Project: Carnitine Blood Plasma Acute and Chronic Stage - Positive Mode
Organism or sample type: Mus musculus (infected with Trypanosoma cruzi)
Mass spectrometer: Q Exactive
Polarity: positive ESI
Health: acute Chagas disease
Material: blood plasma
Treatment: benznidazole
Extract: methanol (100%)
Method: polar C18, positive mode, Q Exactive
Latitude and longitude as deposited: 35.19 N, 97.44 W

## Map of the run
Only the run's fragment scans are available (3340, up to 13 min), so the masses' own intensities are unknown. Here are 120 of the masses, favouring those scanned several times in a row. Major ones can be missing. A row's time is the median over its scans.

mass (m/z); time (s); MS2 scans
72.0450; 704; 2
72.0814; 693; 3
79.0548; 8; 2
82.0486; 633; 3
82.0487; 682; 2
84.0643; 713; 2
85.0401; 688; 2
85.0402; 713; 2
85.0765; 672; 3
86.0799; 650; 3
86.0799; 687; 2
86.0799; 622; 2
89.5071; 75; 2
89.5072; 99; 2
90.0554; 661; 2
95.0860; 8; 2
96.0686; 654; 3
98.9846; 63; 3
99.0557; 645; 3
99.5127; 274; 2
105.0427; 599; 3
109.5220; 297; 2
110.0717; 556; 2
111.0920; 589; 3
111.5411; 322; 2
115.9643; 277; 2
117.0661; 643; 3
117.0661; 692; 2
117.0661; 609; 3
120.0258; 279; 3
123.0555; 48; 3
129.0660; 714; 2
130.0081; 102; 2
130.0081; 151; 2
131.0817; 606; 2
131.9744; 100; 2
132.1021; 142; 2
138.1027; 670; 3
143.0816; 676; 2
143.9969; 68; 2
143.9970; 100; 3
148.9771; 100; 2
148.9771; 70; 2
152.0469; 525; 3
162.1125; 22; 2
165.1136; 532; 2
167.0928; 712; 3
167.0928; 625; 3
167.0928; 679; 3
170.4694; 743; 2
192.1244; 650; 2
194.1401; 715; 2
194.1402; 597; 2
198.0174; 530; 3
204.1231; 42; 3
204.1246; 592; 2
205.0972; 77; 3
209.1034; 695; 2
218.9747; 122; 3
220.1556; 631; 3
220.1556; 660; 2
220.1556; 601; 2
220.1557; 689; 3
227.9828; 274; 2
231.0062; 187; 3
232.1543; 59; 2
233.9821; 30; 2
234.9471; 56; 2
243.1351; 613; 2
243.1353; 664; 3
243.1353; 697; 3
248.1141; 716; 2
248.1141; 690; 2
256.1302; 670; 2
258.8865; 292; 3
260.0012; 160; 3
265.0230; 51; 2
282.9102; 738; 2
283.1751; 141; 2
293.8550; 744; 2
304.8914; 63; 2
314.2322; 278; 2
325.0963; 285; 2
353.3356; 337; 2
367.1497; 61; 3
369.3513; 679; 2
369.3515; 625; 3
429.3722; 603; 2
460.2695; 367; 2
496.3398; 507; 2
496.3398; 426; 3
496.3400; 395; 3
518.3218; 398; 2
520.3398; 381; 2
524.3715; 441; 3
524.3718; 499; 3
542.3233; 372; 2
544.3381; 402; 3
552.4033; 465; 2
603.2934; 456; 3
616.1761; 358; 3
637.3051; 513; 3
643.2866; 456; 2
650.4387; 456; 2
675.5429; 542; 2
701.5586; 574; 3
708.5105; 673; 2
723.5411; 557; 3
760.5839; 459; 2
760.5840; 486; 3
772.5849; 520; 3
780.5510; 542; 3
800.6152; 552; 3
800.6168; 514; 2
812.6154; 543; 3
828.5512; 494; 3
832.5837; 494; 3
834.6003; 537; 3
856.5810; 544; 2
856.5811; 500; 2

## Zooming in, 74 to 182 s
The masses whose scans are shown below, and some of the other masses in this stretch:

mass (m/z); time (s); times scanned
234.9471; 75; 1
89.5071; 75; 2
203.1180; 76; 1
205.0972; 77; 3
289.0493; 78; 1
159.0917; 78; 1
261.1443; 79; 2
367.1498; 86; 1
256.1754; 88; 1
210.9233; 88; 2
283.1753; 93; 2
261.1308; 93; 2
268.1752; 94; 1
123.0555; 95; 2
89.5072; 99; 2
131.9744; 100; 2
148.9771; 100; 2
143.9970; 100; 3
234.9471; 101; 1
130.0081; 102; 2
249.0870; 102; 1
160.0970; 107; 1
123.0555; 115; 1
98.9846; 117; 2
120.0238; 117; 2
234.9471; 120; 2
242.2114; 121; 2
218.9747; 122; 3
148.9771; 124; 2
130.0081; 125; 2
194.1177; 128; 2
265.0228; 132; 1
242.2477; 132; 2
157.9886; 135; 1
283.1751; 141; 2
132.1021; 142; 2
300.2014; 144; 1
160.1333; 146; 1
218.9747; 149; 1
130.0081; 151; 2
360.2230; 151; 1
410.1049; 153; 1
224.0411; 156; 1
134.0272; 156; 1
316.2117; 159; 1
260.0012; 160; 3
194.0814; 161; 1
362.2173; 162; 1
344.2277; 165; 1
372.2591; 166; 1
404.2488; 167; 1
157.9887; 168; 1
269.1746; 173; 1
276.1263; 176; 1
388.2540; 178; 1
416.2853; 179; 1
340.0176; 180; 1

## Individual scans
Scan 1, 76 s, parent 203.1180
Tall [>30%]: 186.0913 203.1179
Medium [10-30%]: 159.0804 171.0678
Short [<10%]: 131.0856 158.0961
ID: Ion C12H15N2O+, likely [M+H]+ of C12H14N2O; structure open.
Peaks: 203.1179 C12H15N2O+ (precursor); 186.0913 C12H12NO+ loss of NH3; 171.0678 C11H9NO+•; 159.0804 C11H11O+ loss of CH4N2; 158.0961 C11H12N+ loss of CH3NO; 131.0856 C10H11+ loss of C2H4N2O

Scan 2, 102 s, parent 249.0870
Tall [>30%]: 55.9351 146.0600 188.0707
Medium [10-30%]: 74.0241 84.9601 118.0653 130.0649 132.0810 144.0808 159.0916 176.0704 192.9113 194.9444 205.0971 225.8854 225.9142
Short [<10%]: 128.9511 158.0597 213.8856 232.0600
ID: Ion C12H13N2O4+, likely [M+H]+ of C12H12N2O4; structure open.
Structure candidates for C12H12N2O4 [M+H]+, most likely first: 2-(carboxyamino)-3-(1H-indol-3-yl)propanoic acid, O=C(O)NC(Cc1c[nH]c2ccccc12)C(=O)O: 11%; 3-(2-amino-2-carboxyethyl)indole-1-carboxylic acid, NC(Cc1cn(C(=O)O)c2ccccc12)C(=O)O: 3%; none of these: 86%
Peaks: 205.0971 C11H13N2O2+ loss of CO2; 188.0707 C11H10NO2+ loss of CH3NO2; 176.0704 C10H10NO2+ loss of C2H3NO2; 159.0916 C10H11N2+ loss of C2H2O4; 158.0597 C10H8NO+ loss of C2H5NO3; 146.0600 C9H8NO+; 144.0808 C10H10N+; 132.0810 C9H10N+; 130.0649 C9H8N+; 118.0653 C8H8N+; 74.0241 C2H4NO2+

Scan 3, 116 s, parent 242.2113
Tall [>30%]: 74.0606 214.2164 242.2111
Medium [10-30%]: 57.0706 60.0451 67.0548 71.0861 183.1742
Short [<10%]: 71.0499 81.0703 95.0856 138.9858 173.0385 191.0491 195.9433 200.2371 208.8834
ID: Composition C14H28NO2+; not identified further.
Peaks: 242.2111 C14H28NO2+ (precursor); 214.2164 C13H28NO+ loss of CO; 183.1742 C12H23O+ loss of C2H5NO; 95.0856 C7H11+; 81.0703 C6H9+; 74.0606 C3H8NO+; 71.0861 C5H11+; 71.0499 C4H7O+; 67.0548 C5H7+; 60.0451 C2H6NO+; 57.0706 C4H9+

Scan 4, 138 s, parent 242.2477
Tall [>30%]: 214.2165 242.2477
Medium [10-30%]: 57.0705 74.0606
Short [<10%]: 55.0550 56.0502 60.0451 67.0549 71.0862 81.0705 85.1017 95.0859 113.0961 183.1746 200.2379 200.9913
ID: Ion C15H32NO+, likely [M+H]+ of C15H31NO; structure open.
Peaks: 242.2477 C15H32NO+ (precursor); 214.2165 C13H28NO+ loss of C2H4; 200.2379 C13H30N+ loss of C2H2O; 183.1746 C12H23O+ loss of C3H9N; 113.0961 C7H13O+; 95.0859 C7H11+; 85.1017 C6H13+; 81.0705 C6H9+; 74.0606 C3H8NO+; 71.0862 C5H11+; 67.0549 C5H7+; 60.0451 C2H6NO+; 57.0705 C4H9+; 56.0502 C3H6N+; 55.0550 C4H7+

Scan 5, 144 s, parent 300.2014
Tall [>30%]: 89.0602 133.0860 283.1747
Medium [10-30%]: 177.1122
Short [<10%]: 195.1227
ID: [M+NH4]+ of C12H26O7: Hexaethylene glycol, OCCOCCOCCOCCOCCOCCO. Likely class: Organooxygen compounds.
Structure candidates for C12H26O7 [M+NH4]+, most likely first: Hexaethylene glycol, OCCOCCOCCOCCOCCOCCO: 95%; none of these: 5%
Peaks: 283.1747 C12H27O7+ loss of NH3; 195.1227 C8H19O5+; 133.0860 C6H13O3+; 89.0602 C4H9O2+

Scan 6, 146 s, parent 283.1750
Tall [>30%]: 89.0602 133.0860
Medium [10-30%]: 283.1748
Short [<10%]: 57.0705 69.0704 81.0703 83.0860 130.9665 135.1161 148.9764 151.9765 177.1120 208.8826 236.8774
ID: Comes out with scan 5, and the two masses fit one molecule, C12H26O7, as [M+NH4]+ there and [M+H]+ here. C12H26O7, [M+H]+: Hexaethylene glycol or an isomer (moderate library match). OCCOCCOCCOCCOCCOCCO. Compound class: Organic oxygen compounds / Organooxygen compounds.
Peaks: 283.1748 C12H27O7+ (precursor); 177.1120 C8H17O4+; 133.0860 C6H13O3+; 89.0602 C4H9O2+

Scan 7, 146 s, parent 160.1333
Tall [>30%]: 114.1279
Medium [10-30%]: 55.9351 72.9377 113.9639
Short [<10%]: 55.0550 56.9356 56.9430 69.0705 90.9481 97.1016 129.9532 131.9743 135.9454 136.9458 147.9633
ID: Composition C8H18NO2+; not identified further. Likely class: Carboxylic acids and derivatives.
Peaks: 114.1279 C7H16N+ loss of CH2O2; 97.1016 C7H13+ loss of CH5NO2; 69.0705 C5H9+ loss of C3H9NO2; 55.0550 C4H7+

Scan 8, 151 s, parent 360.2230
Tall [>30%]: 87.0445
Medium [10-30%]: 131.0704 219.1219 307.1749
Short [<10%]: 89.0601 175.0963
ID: Low-mass fragments fit 131.0704 C6H11O3+, 89.0601 C4H9O2+, 87.0445 C4H7O2+.

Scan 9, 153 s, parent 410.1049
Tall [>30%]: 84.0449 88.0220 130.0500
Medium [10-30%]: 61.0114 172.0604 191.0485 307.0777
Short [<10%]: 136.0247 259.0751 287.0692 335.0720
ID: Ion C14H24N3O7S2+, likely [M+H]+ of C14H23N3O7S2; structure open. Likely class: Carboxylic acids and derivatives.
Structure candidates for C14H23N3O7S2 [M+H]+, most likely first: CSCSCC(NC(=O)CCC(NC(C)=O)C(=O)O)C(=O)NCC(=O)O (in silico): 21%; CSCSCC(NC(=O)C(CCC(=O)O)NC(C)=O)C(=O)NCC(=O)O: 8%; none of these: 71%
Peaks: 307.0777 C11H19N2O4S2+; 259.0751 C10H15N2O4S+; 191.0485 C6H11N2O3S+; 172.0604 C7H10NO4+; 130.0500 C5H8NO3+; 88.0220 C3H6NS+; 84.0449 C4H6NO+; 61.0114 C2H5S+

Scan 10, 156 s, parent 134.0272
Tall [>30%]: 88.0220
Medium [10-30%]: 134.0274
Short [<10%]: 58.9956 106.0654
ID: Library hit: Thiazolidine-4-carboxylic acid; C4H7NO2S; [M+H]+; O=C(O)C1CSCN1. Class: Organic acids and derivatives > Carboxylic acids and derivatives.
Peaks: 134.0274 C4H8NO2S+ (precursor); 88.0220 C3H6NS+ loss of CH2O2; 58.9956 C2H3S+ loss of C2H5NO2

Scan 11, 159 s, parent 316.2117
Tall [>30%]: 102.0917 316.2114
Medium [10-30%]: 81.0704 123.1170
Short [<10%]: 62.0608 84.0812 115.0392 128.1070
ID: Ion C16H30NO5+, likely [M+H]+ of C16H29NO5; structure open.
Structure candidates for C16H29NO5 [M+H]+, most likely first: COC(=O)CCC(=O)OCCN1C(C)(C)CC(O)CC1(C)C: 11%; CC1(C)CC(OC(=O)CCCC(=O)O)CC(C)(C)N1CCO (in silico): 3%; COC(=O)CCC(=O)OC1CC(C)(C)N(CCO)C(C)(C)C1 (in silico): 3%; none of these: 83%
Peaks: 316.2114 C16H30NO5+ (precursor); 128.1070 C7H14NO+; 123.1170 C9H15+; 115.0392 C5H7O3+; 102.0917 C5H12NO+; 84.0812 C5H10N+; 81.0704 C6H9+; 62.0608 C2H8NO+

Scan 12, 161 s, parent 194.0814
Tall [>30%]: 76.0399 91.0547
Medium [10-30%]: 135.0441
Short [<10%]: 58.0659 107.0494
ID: [M+H]+ of C10H11NO3: Phenylacetylglycine, O=C(O)CNC(=O)Cc1ccccc1. Likely class: Carboxylic acids and derivatives.
Structure candidates for C10H11NO3 [M+H]+, most likely first: Phenylacetylglycine, O=C(O)CNC(=O)Cc1ccccc1: 93%; none of these: 7%
Peaks: 135.0441 C8H7O2+ loss of C2H5NO; 107.0494 C7H7O+ loss of C3H5NO2; 91.0547 C7H7+ benzyl/tropylium; 76.0399 C2H6NO2+; 58.0659 C3H8N+

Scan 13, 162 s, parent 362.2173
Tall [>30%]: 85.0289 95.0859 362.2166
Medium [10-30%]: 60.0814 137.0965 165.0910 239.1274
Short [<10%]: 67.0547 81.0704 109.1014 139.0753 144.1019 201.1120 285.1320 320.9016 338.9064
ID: [M+H]+ of CAR 10:1;O3, C17H31NO7.
Peaks: 362.2166 C17H32NO7+ (precursor); 201.1120 C10H17O4+; 165.0910 C10H13O2+; 144.1019 C7H14NO2+; 139.0753 C8H11O2+; 137.0965 C9H13O+; 109.1014 C8H13+; 95.0859 C7H11+; 85.0289 C4H5O2+; 81.0704 C6H9+; 67.0547 C5H7+; 60.0814 C3H10N+

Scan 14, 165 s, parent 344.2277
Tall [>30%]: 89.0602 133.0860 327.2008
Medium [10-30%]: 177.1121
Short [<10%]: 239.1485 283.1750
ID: [M+NH4]+ of C14H30O8: heptaethylene glycol, OCCOCCOCCOCCOCCOCCOCCO.
Structure candidates for C14H30O8 [M+NH4]+, most likely first: heptaethylene glycol, OCCOCCOCCOCCOCCOCCOCCO: 96%; none of these: 4%
Peaks: 283.1750 C12H27O7+ loss of C2H7NO; 177.1121 C8H17O4+; 133.0860 C6H13O3+; 89.0602 C4H9O2+

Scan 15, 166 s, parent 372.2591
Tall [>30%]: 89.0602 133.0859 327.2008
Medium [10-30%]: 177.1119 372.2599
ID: Ion C16H38NO8+, likely [M+NH4]+ of C16H34O8; structure open.
Structure candidates for C16H34O8 [M+NH4]+, most likely first: CCOCCOCCOCCOCCOCCOCCOCCO: 20%; none of these: 80%
Peaks: 372.2599 C16H38NO8+ (precursor); 177.1119 C8H17O4+; 133.0859 C6H13O3+; 89.0602 C4H9O2+

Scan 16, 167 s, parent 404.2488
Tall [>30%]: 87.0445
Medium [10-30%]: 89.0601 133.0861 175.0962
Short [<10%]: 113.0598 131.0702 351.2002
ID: Low-mass fragments fit 133.0861 C6H13O3+, 113.0598 C6H9O2+, 89.0601 C4H9O2+, 87.0445 C4H7O2+. Commonly read as 89.0601 (polyethylene glycol unit), though other structures fit.

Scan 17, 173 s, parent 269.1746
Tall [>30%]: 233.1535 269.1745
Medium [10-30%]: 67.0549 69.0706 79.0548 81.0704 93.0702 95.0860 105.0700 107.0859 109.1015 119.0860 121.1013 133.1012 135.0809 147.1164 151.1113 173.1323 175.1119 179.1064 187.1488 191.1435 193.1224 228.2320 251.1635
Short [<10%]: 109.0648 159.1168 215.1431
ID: Composition C15H25O4+; not identified further.
Structure candidates for C15H24O4 [M+H]+, most likely first: CC1CCC2C(C)COC3OC4(C)CCC1C32OO4: 7%; Deoxydihydro-artemisinin, CC1CCC2C(C)C(O)OC3OC4(C)CCC1C32O4: 6%; none of these: 87%
Peaks: 269.1745 C15H25O4+ (precursor); 233.1535 C15H21O2+ loss of 2 H2O; 215.1431 C15H19O+ loss of 3 H2O; 193.1224 C12H17O2+ loss of C3H8O2; 191.1435 C13H19O+ loss of C2H6O3; 187.1488 C14H19+; 179.1064 C11H15O2+ loss of C4H10O2; 175.1119 C12H15O+; 173.1323 C13H17+; 159.1168 C12H15+; 151.1113 C10H15O+; 147.1164 C11H15+; 135.0809 C9H11O+; 133.1012 C10H13+; 121.1013 C9H13+; 119.0860 C9H11+; 109.1015 C8H13+; 109.0648 C7H9O+; 107.0859 C8H11+; 105.0700 C8H9+; 95.0860 C7H11+; 93.0702 C7H9+; 81.0704 C6H9+; 79.0548 C6H7+; 69.0706 C5H9+; 67.0549 C5H7+

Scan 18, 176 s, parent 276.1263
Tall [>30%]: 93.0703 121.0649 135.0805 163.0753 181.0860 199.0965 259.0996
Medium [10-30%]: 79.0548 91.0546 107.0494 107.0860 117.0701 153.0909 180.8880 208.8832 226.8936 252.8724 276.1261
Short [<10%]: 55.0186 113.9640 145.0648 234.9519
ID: Tentative composition C12H22NO4S+.
Peaks: 276.1261 C12H22NO4S+ (precursor); 259.0996 C12H19O4S+ loss of NH3; 199.0965 C10H15O4+ loss of C2H7NS; 181.0860 C10H13O3+; 163.0753 C10H11O2+; 153.0909 C9H13O2+; 145.0648 C10H9O+; 135.0805 C9H11O+; 121.0649 C8H9O+; 117.0701 C9H9+; 107.0860 C8H11+; 107.0494 C7H7O+; 93.0703 C7H9+; 91.0546 C7H7+; 79.0548 C6H7+; 55.0186 C3H3O+

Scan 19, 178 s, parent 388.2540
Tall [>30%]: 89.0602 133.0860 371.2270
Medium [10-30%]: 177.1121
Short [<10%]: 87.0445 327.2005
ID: [M+NH4]+ of C16H34O9: Octaethylene glycol, OCCOCCOCCOCCOCCOCCOCCOCCO. Likely class: Organooxygen compounds.
Structure candidates for C16H34O9 [M+NH4]+, most likely first: Octaethylene glycol, OCCOCCOCCOCCOCCOCCOCCOCCO: 92%; none of these: 8%
Peaks: 177.1121 C8H17O4+; 133.0860 C6H13O3+; 89.0602 C4H9O2+; 87.0445 C4H7O2+

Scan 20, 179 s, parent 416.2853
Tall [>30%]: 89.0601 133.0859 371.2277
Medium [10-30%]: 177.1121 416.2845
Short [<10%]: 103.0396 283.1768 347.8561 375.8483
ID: Ion C18H42NO9+, likely [M+NH4]+ of C18H38O9; structure open. Likely class: Organooxygen compounds.
Structure candidates for C18H38O9 [M+NH4]+, most likely first: 3,6,9,12,15,18,21,24-octaoxahexacosan-1-ol, CCOCCOCCOCCOCCOCCOCCOCCOCCO: 41%; none of these: 59%
Peaks: 416.2845 C18H42NO9+ (precursor); 371.2277 C16H35O9+ loss of C2H7N; 283.1768 C12H27O7+; 177.1121 C8H17O4+; 133.0859 C6H13O3+; 103.0396 C4H7O3+; 89.0601 C4H9O2+

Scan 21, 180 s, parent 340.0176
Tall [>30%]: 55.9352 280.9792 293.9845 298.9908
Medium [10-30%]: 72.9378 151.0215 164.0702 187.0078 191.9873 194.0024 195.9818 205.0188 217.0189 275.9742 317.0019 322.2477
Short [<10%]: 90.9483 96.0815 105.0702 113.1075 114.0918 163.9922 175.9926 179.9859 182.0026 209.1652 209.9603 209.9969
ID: Likely iron adduct ion: FeC12H16N2O4S+.

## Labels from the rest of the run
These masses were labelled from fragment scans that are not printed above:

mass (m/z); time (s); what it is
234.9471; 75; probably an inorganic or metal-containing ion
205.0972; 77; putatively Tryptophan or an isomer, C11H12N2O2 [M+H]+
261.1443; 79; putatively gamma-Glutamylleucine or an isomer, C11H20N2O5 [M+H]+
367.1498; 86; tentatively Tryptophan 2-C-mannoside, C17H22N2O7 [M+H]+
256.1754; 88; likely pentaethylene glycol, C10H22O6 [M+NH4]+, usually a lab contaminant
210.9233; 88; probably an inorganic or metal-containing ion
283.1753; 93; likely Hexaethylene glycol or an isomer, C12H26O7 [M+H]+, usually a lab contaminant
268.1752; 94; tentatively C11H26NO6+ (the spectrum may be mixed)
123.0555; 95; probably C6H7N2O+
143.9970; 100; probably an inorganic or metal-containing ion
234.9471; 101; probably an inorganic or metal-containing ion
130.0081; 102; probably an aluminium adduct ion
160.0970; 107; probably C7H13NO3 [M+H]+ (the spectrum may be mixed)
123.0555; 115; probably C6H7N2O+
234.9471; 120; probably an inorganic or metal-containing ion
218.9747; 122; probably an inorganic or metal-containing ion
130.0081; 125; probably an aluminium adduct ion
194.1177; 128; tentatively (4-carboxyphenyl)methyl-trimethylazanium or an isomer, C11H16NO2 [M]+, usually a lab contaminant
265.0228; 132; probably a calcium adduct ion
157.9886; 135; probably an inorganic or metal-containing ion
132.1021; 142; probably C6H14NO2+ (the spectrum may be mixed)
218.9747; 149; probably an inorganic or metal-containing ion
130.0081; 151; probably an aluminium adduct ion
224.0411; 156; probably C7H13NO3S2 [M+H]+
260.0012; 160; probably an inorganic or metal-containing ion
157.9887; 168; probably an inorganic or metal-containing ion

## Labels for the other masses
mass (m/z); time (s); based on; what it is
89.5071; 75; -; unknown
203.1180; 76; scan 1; probably C12H14N2O [M+H]+
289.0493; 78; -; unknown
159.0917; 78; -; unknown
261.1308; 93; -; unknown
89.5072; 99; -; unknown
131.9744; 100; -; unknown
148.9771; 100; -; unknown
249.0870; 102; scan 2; probably C12H12N2O4 [M+H]+
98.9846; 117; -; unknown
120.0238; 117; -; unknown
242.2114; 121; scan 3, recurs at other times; C14H28NO2+ (perhaps background, or a peak's tail)
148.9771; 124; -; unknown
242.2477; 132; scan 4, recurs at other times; probably C15H31NO [M+H]+ (perhaps background, or a peak's tail)
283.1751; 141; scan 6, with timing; probably [M+H]+ of the molecule that gives 300.2014 (Hexaethylene glycol), usually a lab contaminant
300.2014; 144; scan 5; Hexaethylene glycol, C12H26O7 [M+NH4]+, usually a lab contaminant
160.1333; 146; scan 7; C8H18NO2+
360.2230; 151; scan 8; unknown
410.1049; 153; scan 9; probably C14H23N3O7S2 [M+H]+
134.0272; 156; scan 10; putatively Thiazolidine-4-carboxylic acid, C4H7NO2S [M+H]+
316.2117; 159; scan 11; probably C16H29NO5 [M+H]+
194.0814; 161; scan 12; Phenylacetylglycine, C10H11NO3 [M+H]+
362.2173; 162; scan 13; CAR 10:1;O3, C17H31NO7 [M+H]+
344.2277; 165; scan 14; heptaethylene glycol, C14H30O8 [M+NH4]+, usually a lab contaminant
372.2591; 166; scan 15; probably C16H34O8 [M+NH4]+
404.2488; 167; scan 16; unknown
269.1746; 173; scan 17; C15H25O4+
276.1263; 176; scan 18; tentatively C12H22NO4S+
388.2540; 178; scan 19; Octaethylene glycol, C16H34O9 [M+NH4]+, usually a lab contaminant
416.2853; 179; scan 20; probably C18H38O9 [M+NH4]+
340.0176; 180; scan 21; probably an iron adduct ion

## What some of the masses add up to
- At 144 s, 2 masses probably come from one molecule, Hexaethylene glycol (C12H26O7), usually a lab contaminant: 300.2014 [M+NH4]+ and 283.1751 [M+H]+.